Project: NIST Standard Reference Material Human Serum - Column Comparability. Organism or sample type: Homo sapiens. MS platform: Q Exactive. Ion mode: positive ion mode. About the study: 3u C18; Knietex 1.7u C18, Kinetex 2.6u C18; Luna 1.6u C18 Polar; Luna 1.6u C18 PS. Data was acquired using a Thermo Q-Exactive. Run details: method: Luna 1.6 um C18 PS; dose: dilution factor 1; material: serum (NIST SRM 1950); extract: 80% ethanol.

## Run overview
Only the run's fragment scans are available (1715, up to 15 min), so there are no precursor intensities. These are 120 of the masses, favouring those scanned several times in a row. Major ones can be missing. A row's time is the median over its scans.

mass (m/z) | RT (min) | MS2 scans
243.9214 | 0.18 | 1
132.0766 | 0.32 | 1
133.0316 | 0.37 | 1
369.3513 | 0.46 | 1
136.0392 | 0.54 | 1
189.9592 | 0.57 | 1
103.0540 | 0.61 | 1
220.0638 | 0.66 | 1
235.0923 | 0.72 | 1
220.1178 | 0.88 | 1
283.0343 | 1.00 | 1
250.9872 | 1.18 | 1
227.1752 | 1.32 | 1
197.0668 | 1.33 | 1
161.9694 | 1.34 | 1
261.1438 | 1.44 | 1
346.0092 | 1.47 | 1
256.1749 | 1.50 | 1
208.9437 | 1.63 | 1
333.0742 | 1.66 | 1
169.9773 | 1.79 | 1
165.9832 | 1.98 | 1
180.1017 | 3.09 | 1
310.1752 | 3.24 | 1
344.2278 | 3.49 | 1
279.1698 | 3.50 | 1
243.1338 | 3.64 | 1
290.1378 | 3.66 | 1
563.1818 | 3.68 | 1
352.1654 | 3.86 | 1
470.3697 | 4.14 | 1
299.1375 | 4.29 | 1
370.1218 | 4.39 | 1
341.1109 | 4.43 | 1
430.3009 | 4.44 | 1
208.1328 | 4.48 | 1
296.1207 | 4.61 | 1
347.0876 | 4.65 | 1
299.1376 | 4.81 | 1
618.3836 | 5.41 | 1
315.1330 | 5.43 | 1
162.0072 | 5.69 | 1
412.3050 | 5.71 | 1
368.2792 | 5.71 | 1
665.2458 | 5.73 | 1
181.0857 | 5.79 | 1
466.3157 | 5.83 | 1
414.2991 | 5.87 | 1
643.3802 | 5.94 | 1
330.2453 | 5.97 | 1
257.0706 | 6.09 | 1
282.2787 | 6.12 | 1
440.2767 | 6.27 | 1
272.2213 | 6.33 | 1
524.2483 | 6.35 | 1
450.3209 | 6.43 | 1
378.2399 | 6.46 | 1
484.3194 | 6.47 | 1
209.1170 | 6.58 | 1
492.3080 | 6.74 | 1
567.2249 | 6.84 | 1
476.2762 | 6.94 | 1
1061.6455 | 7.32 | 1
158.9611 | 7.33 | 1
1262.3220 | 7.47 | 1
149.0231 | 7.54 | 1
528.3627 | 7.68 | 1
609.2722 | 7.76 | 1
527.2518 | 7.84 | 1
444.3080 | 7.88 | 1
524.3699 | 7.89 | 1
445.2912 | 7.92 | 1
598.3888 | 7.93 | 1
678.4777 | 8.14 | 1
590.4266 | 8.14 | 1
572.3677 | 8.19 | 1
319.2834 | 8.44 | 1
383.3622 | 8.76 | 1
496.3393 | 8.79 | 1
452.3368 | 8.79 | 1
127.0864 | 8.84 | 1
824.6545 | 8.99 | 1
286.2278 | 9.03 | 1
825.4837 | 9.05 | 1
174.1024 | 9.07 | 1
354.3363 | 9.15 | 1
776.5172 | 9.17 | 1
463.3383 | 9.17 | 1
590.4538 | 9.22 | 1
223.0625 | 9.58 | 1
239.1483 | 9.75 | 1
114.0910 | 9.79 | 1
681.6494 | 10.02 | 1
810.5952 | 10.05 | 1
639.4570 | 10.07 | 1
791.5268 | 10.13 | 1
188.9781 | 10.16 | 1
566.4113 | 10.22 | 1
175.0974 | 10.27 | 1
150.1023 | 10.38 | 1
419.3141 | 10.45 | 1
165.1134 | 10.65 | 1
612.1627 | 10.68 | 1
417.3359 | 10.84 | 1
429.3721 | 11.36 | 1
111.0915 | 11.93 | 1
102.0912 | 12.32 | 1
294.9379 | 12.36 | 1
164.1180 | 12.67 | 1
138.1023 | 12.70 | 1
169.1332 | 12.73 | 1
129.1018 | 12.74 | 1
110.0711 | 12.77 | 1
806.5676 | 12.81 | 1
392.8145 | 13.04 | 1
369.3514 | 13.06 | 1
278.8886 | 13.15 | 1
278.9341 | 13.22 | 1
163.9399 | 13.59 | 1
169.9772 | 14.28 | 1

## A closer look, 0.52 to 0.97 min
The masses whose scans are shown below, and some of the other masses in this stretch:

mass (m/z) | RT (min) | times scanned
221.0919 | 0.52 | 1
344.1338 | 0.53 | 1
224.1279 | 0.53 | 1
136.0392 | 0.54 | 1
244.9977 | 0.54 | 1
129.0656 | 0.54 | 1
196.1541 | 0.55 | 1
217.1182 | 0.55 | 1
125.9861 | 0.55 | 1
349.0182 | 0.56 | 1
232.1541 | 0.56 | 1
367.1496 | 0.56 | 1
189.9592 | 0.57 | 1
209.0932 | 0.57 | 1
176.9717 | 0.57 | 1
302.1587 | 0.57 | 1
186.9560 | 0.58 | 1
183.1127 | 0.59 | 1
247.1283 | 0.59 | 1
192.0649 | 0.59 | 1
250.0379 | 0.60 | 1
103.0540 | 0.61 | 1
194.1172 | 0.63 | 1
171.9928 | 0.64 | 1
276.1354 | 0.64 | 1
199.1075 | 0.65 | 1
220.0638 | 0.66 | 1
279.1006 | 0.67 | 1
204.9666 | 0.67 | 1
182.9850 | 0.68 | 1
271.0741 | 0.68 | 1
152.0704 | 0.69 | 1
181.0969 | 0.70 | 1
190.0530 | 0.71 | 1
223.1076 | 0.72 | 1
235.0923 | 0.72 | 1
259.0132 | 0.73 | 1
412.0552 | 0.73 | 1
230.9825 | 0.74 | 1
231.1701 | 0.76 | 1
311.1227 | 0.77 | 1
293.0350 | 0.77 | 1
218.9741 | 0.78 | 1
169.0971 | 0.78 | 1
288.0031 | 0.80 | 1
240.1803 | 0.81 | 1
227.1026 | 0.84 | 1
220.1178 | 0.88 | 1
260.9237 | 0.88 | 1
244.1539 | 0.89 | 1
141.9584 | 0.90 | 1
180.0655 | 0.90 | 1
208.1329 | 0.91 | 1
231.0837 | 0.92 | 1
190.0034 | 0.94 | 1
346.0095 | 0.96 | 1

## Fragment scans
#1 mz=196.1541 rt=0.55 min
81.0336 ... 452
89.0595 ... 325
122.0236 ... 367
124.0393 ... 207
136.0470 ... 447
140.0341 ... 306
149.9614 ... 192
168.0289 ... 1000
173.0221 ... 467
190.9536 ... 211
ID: Best ion formula, uncertain: C8H22NO4+. This scan alone may not settle the call. Some main peaks are unassigned, so the spectrum may be mixed.

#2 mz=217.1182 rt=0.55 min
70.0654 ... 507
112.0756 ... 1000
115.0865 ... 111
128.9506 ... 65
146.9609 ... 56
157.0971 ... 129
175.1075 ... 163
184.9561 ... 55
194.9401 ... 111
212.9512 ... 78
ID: C9H16N2O4, seen as [M+H]+. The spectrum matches 2,5-Bis(acetylamino)pentanoic acid, CC(=O)NCCCC(NC(C)=O)C(=O)O (MSI level 2).
Fragment ions: 70.0654 C4H8N+ | 112.0756 C6H10NO+ | 115.0865 C5H11N2O+ | 157.0971 C7H13N2O2+ | 175.1075 C7H15N2O3+

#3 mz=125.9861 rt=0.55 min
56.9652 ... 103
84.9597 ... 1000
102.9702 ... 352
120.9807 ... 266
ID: Probably not a sample metabolite as such: calcium adduct ion, CaC3H4NO2+. (p = 0.65)

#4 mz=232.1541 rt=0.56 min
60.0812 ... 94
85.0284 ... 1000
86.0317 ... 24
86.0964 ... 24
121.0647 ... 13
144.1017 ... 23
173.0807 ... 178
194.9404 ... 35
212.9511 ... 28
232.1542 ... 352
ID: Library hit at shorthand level: CAR 4:0 | C11H22NO4 | [M]+. Compound class: acylcarnitine.
Fragment ions: 60.0812 C3H10N+ | 85.0284 C4H5O2+ | 144.1017 C7H14NO2+ | 173.0807 C8H13O4+ | 232.1542 C11H22NO4+ (precursor)

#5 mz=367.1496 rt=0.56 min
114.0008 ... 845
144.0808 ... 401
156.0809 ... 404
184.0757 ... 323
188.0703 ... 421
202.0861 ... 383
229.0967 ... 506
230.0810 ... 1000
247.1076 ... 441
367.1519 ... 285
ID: Small ions: 156.0809 C11H10N+, 144.0808 C10H10N+. No formula scored well. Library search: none.

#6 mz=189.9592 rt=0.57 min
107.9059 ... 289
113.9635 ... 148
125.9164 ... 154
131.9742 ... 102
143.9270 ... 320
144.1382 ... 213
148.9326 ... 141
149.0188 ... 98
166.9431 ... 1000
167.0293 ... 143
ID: Reads as inorganic or metal-containing ion. (p = 0.80)

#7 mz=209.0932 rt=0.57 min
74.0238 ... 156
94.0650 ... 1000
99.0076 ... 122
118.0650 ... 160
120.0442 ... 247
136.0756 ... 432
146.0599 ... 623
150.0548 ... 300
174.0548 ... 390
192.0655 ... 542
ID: Small ions: 136.0756 C8H10NO+, 118.0650 C8H8N+, 99.0076 C4H3O3+, 94.0650 C6H8N+, 74.0238 C2H4NO2+. No formula scored well. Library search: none.

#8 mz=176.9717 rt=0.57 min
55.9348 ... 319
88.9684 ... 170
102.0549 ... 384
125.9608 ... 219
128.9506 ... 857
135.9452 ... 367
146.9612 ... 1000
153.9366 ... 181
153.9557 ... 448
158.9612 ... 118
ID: Reads as inorganic or metal-containing ion. (p = 0.80)

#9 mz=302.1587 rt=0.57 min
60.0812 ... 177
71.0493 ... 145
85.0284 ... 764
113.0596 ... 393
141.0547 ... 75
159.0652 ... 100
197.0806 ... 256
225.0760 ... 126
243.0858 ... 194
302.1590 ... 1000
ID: Level 3: CAR 7:2;O2 | C14H23NO6 | [M+H]+.
Fragment ions: 60.0812 C3H10N+ | 71.0493 C4H7O+ | 85.0284 C4H5O2+ | 113.0596 C6H9O2+ | 141.0547 C7H9O3+ | 159.0652 C7H11O4+ | 197.0806 C10H13O4+ | 225.0760 C11H13O5+ | 243.0858 C11H15O6+ | 302.1590 C14H24NO6+ (precursor)

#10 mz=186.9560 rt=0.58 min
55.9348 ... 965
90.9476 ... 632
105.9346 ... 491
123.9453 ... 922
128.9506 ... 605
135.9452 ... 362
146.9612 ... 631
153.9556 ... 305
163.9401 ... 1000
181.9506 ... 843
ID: Reads as inorganic or metal-containing ion. (p = 0.80)

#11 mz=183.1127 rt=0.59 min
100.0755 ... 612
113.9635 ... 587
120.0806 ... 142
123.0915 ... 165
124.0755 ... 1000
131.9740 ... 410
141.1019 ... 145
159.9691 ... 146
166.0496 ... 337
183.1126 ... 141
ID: Best ion formula, uncertain: C9H15N2O2+. Another ion of the same compound would help confirm this. (p = 0.76).
Fragment ions: 100.0755 C5H10NO+ | 120.0806 C8H10N+ | 123.0915 C7H11N2+ | 124.0755 C7H10NO+ | 141.1019 C7H13N2O+ | 183.1126 C9H15N2O2+ (precursor)

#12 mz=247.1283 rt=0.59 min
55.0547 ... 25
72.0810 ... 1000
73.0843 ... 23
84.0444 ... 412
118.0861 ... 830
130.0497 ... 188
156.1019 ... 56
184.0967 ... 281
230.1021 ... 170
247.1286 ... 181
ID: Likely gamma-glutamylvaline, CC(C)C(NC(=O)CCC(N)C(=O)O)C(=O)O (C10H18N2O5, [M+H]+). (p = 0.71). Class: Carboxylic acids and derivatives.
Fragment ions: 72.0810 C4H10N+ valine immonium | 84.0444 C4H6NO+ | 118.0861 C5H12NO2+ (piece *NC(C(=O)O)C(C)C) | 130.0497 C5H8NO3+ (piece *C(=O)CCC(N)C(=O)O) | 156.1019 C8H14NO2+ | 184.0967 C9H14NO3+ | 230.1021 C10H16NO5+ | 247.1286 C10H19N2O5+ (precursor)
Candidates for C10H18N2O5 [M+H]+, with the chance of each: 71% gamma-glutamylvaline, CC(C)C(NC(=O)CCC(N)C(=O)O)C(=O)O | 4% 2-amino-5-[[(1S)-1-carboxybutyl]amino]-5-oxopentanoic acid, CCCC(NC(=O)CCC(N)C(=O)O)C(=O)O | 25% not listed

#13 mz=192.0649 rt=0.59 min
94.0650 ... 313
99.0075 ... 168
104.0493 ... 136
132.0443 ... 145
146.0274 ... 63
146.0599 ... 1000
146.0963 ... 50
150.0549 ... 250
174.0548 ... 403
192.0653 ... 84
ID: Composition C10H10NO3+; not identified further. (p = 1.00).
Fragment ions: 94.0650 C6H8N+ | 99.0075 C4H3O3+ | 104.0493 C7H6N+ | 132.0443 C8H6NO+ | 146.0599 C9H8NO+ | 150.0549 C8H8NO2+ | 174.0548 C10H8NO2+ | 192.0653 C10H10NO3+ (precursor)

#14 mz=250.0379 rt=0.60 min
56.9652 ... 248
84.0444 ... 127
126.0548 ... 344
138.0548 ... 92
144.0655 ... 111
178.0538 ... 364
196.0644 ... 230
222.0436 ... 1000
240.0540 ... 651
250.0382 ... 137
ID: Best ion formula, uncertain: C8H12NO6S+. This spectrum alone may not be enough to confirm it. (p = 0.60).
Fragment ions: 84.0444 C4H6NO+ | 126.0548 C6H8NO2+ | 138.0548 C7H8NO2+ | 144.0655 C6H10NO3+ | 178.0538 C6H12NO3S+ | 222.0436 C7H12NO5S+ | 250.0382 C8H12NO6S+ (precursor)
Candidates for C8H11NO6S [M+H]+, with the chance of each: 20% 2-(2-carboxyethyl)-1,3-thiazolidine-2,4-dicarboxylic acid, O=C(O)CCC1(C(=O)O)NC(C(=O)O)CS1 | 4% O=C(O)CCC(=NC(CS)C(=O)O)C(=O)O (in silico) | 76% not listed

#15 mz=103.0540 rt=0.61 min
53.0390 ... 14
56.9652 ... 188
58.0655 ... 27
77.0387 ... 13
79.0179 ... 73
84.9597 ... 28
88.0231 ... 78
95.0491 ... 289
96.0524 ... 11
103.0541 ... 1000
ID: Best ion formula, uncertain: C8H7+. Possibly formed in the source.

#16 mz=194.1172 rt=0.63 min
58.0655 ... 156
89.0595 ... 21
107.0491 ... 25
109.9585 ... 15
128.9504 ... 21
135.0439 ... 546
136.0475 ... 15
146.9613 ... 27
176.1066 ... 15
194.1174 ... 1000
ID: [M]+ of C11H16NO2; a weak lead is (4-carboxyphenyl)methyl-trimethylazanium, C[N+](C)(C)Cc1ccc(C(=O)O)cc1 or something close to it. (p = 0.52).
Fragment ions: 58.0655 C3H8N+ | 107.0491 C7H7O+ | 135.0439 C8H7O2+ | 194.1174 C11H16NO2+ (precursor)
Candidates for C11H16NO2 [M]+, with the chance of each: 34% (4-carboxyphenyl)methyl-trimethylazanium, C[N+](C)(C)Cc1ccc(C(=O)O)cc1 | 6% (3-carboxyphenyl)methyl-trimethylazanium, C[N+](C)(C)Cc1cccc(C(=O)O)c1 | 60% not listed

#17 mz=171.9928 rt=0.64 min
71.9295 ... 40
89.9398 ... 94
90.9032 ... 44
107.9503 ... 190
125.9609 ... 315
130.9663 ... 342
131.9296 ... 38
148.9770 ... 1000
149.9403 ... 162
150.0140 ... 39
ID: Reads as inorganic or metal-containing ion. (p = 0.80)

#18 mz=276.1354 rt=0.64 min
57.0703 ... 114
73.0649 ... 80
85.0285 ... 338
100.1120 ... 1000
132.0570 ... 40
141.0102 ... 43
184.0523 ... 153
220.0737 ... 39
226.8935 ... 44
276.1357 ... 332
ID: Tentative formulas, best first: C12H23NO4P+, score 0.59. Top candidate: [M+H]+ of C12H22NO4P. If C12H23NO4P+: assigned ions: 100.1120 C6H14N+, 73.0649 C4H9O+, 57.0703 C4H9+. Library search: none.

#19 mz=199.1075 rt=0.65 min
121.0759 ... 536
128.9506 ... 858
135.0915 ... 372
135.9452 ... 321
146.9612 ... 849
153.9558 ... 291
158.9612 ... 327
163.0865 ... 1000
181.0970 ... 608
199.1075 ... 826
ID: Likely formula C9H14N2O3 ([M+H]+, ion C9H15N2O3+).

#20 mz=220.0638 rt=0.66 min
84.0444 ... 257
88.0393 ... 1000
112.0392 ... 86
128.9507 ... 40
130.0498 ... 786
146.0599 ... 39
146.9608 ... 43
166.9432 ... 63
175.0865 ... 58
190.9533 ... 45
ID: Likely formula C8H13NO4S ([M+H]+, ion C8H14NO4S+). (p = 0.95). Class: Carboxylic acids and derivatives.
Fragment ions: 84.0444 C4H6NO+ | 88.0393 C3H6NO2+ | 112.0392 C5H6NO2+ | 130.0498 C5H8NO3+
Candidates for C8H13NO4S [M+H]+, with the chance of each: 12% N-acetylalliin, C=CCS(=O)CC(NC(C)=O)C(=O)O | 88% not listed

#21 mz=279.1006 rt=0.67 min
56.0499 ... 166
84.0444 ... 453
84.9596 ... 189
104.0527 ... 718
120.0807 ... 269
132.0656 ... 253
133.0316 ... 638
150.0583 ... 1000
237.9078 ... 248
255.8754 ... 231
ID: [M+H]+ of C10H18N2O5S. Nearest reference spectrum gamma-Glutamylmethionine, CSCCC(NC(=O)CCC(N)C(=O)O)C(=O)O; the fit is partial, so an isomer is as likely.
Fragment ions: 56.0499 C3H6N+ | 84.0444 C4H6NO+ | 104.0527 C4H10NS+ | 133.0316 C5H9O2S+ | 150.0583 C5H12NO2S+

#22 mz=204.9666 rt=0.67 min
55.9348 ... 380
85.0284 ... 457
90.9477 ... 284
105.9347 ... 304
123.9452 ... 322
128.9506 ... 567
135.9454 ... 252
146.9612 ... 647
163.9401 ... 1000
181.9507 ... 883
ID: Reads as inorganic or metal-containing ion. (p = 0.80)

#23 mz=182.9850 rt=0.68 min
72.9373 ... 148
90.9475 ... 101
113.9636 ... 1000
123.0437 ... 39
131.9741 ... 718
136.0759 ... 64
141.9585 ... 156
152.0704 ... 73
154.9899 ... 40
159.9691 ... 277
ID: Reads as inorganic or metal-containing ion. (p = 0.80)

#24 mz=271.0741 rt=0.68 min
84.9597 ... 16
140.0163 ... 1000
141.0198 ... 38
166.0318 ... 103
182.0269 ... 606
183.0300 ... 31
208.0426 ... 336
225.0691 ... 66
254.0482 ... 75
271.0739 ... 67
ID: Likely 3-(Cystein-S-yl)paracetamol, CC(=O)Nc1ccc(O)c(SCC(N)C(=O)O)c1 (C11H14N2O4S, [M+H]+). (p = 0.76). Class: Carboxylic acids and derivatives.
Fragment ions: 140.0163 C6H6NOS+ | 166.0318 C8H8NOS+ | 182.0269 C8H8NO2S+ (piece *Sc1cc(NC(C)=O)ccc1O) | 208.0426 C10H10NO2S+ | 225.0691 C10H13N2O2S+ | 254.0482 C11H12NO4S+ | 271.0739 C11H15N2O4S+ (precursor)
Candidates for C11H14N2O4S [M+H]+, with the chance of each: 76% 3-(Cystein-S-yl)paracetamol, CC(=O)Nc1ccc(O)c(SCC(N)C(=O)O)c1 | 24% not listed

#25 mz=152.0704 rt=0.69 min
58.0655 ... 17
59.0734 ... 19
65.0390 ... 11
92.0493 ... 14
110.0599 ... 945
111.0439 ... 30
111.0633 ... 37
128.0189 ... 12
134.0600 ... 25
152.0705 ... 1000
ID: Composition C8H10NO2+; not identified further. (p = 1.00).
Fragment ions: 110.0599 C6H8NO+ | 152.0705 C8H10NO2+ (precursor)

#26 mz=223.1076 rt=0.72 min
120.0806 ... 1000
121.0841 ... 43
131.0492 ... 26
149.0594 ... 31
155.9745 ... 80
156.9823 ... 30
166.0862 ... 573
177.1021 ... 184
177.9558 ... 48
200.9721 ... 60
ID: [M+H]+ of Glycyl-L-phenylalanine (C11H14N2O3); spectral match. NCC(=O)NC(Cc1ccccc1)C(=O)O.
Fragment ions: 120.0806 C8H10N+ phenylalanine immonium | 131.0492 C9H7O+ | 149.0594 C9H9O2+ (piece *C(Cc1ccccc1)C(=O)O) | 166.0862 C9H12NO2+ (piece *NC(Cc1ccccc1)C(=O)O) | 177.1021 C10H13N2O+

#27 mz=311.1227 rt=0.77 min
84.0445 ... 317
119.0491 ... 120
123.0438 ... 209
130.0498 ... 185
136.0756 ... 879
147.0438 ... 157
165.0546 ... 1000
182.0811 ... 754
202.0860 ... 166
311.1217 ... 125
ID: Level 2: Glutamyltyrosine | C14H18N2O6 | [M+H]+ | NC(CCC(O)=NC(Cc1ccc(O)cc1)C(=O)O)C(=O)O.
Fragment ions: 84.0445 C4H6NO+ | 119.0491 C8H7O+ | 123.0438 C7H7O2+ | 130.0498 C5H8NO3+ | 136.0756 C8H10NO+ tyrosine immonium | 147.0438 C9H7O2+ | 165.0546 C9H9O3+ (piece *C(Cc1ccc(O)cc1)C(=O)O) | 182.0811 C9H12NO3+ | 202.0860 C12H12NO2+ | 311.1217 C14H19N2O6+ (precursor)

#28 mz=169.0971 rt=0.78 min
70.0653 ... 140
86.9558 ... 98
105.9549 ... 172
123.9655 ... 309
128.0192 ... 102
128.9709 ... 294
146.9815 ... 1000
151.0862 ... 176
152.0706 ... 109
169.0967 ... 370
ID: Best ion formula, uncertain: C8H13N2O2+. Some main peaks are unassigned, so the spectrum may be mixed.

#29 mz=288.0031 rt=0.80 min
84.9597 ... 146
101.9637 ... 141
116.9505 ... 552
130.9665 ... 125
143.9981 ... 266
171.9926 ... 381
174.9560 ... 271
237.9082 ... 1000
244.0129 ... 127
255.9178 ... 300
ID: Reads as inorganic or metal-containing ion. (p = 0.80)

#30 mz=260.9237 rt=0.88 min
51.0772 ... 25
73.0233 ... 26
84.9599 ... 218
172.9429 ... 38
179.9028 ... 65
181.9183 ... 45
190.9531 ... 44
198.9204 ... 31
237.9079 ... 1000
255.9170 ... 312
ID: Reads as inorganic or metal-containing ion. (p = 0.80)

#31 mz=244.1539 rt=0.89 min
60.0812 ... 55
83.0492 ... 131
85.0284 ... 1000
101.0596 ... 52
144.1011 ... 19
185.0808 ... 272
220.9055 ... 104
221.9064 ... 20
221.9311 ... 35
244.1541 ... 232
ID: [M]+ of CAR 5:1, C12H22NO4; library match, given at the level the spectrum supports.
Fragment ions: 60.0812 C3H10N+ | 83.0492 C5H7O+ | 85.0284 C4H5O2+ | 101.0596 C5H9O2+ | 144.1011 C7H14NO2+ | 185.0808 C9H13O4+ | 244.1541 C12H22NO4+ (precursor)

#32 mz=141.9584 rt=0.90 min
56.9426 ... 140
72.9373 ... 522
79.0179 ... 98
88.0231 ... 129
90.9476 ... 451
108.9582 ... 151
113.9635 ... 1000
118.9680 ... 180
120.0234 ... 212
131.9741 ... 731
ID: Reads as inorganic or metal-containing ion. (p = 0.80)

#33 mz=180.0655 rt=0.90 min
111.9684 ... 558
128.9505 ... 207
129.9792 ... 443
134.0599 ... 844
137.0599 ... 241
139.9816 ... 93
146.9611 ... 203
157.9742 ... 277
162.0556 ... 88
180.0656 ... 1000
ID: Composition C9H10NO3+; not identified further.

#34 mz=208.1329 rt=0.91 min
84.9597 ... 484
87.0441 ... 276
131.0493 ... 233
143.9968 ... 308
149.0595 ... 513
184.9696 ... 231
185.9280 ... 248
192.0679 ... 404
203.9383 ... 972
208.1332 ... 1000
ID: Best ion formula, uncertain: C12H18NO2+. Some main peaks are unassigned, so the spectrum may be mixed.

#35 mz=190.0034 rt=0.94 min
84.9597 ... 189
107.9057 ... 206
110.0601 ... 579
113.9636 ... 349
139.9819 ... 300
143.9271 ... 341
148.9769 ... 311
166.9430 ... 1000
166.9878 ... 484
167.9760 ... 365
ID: Reads as inorganic or metal-containing ion. (p = 0.80)

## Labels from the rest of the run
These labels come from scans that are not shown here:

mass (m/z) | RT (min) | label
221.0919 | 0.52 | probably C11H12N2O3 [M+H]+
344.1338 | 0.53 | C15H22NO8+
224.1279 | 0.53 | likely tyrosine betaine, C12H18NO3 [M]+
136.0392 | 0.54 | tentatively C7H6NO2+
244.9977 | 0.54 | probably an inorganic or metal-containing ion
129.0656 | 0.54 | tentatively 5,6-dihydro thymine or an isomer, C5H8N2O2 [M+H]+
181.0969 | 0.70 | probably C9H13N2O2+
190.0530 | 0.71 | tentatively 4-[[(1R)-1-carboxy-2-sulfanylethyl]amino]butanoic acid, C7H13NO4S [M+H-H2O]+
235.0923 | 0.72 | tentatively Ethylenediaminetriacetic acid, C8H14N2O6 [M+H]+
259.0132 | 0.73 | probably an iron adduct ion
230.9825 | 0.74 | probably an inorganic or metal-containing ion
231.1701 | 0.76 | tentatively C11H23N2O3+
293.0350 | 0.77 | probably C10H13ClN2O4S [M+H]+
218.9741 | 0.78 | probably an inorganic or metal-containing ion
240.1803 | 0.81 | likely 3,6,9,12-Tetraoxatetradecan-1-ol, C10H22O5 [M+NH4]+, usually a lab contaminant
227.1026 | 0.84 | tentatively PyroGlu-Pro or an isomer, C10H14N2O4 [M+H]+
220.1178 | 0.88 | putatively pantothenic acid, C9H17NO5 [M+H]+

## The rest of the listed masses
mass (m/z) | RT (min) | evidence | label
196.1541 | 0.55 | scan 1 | tentatively C8H22NO4+ (the spectrum may be mixed)
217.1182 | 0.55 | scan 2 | putatively 2,5-Bis(acetylamino)pentanoic acid, C9H16N2O4 [M+H]+
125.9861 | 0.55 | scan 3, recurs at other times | probably a calcium adduct ion (perhaps background, or a peak's tail)
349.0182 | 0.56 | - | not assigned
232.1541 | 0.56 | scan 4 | putatively CAR 4:0, C11H22NO4 [M]+
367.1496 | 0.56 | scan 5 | not assigned
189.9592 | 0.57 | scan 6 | probably an inorganic or metal-containing ion
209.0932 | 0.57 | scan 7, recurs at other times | not assigned (perhaps background, or a peak's tail)
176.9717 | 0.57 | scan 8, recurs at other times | probably an inorganic or metal-containing ion (perhaps background, or a peak's tail)
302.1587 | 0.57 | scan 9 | CAR 7:2;O2, C14H23NO6 [M+H]+
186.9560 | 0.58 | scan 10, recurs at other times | probably an inorganic or metal-containing ion (perhaps background, or a peak's tail)
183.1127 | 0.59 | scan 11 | tentatively C9H15N2O2+
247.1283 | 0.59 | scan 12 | likely gamma-glutamylvaline, C10H18N2O5 [M+H]+
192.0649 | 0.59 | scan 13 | C10H10NO3+
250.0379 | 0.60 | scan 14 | tentatively C8H12NO6S+
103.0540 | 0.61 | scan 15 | tentatively C8H7+
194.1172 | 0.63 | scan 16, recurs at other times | tentatively (4-carboxyphenyl)methyl-trimethylazanium or an isomer, C11H16NO2 [M]+, usually a lab contaminant (perhaps background, or a peak's tail)
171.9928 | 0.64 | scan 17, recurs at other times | probably an inorganic or metal-containing ion (perhaps background, or a peak's tail)
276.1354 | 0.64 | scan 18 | not assigned
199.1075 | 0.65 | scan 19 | probably C9H14N2O3 [M+H]+
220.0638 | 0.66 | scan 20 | probably C8H13NO4S [M+H]+
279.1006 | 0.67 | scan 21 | tentatively gamma-Glutamylmethionine or an isomer, C10H18N2O5S [M+H]+
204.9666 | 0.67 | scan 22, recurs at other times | probably an inorganic or metal-containing ion (perhaps background, or a peak's tail)
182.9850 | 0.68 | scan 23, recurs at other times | probably an inorganic or metal-containing ion (perhaps background, or a peak's tail)
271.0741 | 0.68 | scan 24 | likely 3-(Cystein-S-yl)paracetamol, C11H14N2O4S [M+H]+
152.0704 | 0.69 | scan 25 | C8H10NO2+
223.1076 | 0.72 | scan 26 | putatively Glycyl-L-phenylalanine, C11H14N2O3 [M+H]+
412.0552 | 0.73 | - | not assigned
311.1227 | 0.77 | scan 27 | putatively Glutamyltyrosine, C14H18N2O6 [M+H]+
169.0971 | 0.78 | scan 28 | tentatively C8H13N2O2+ (the spectrum may be mixed)
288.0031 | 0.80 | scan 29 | probably an inorganic or metal-containing ion
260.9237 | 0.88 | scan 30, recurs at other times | probably an inorganic or metal-containing ion (perhaps background, or a peak's tail)
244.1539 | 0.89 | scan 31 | putatively CAR 5:1, C12H22NO4 [M]+
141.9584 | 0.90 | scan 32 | probably an inorganic or metal-containing ion
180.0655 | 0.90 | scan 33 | probably C9H10NO3+
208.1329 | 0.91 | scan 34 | tentatively C12H18NO2+ (the spectrum may be mixed)
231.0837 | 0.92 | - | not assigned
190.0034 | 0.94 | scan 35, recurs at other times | probably an inorganic or metal-containing ion (perhaps background, or a peak's tail)
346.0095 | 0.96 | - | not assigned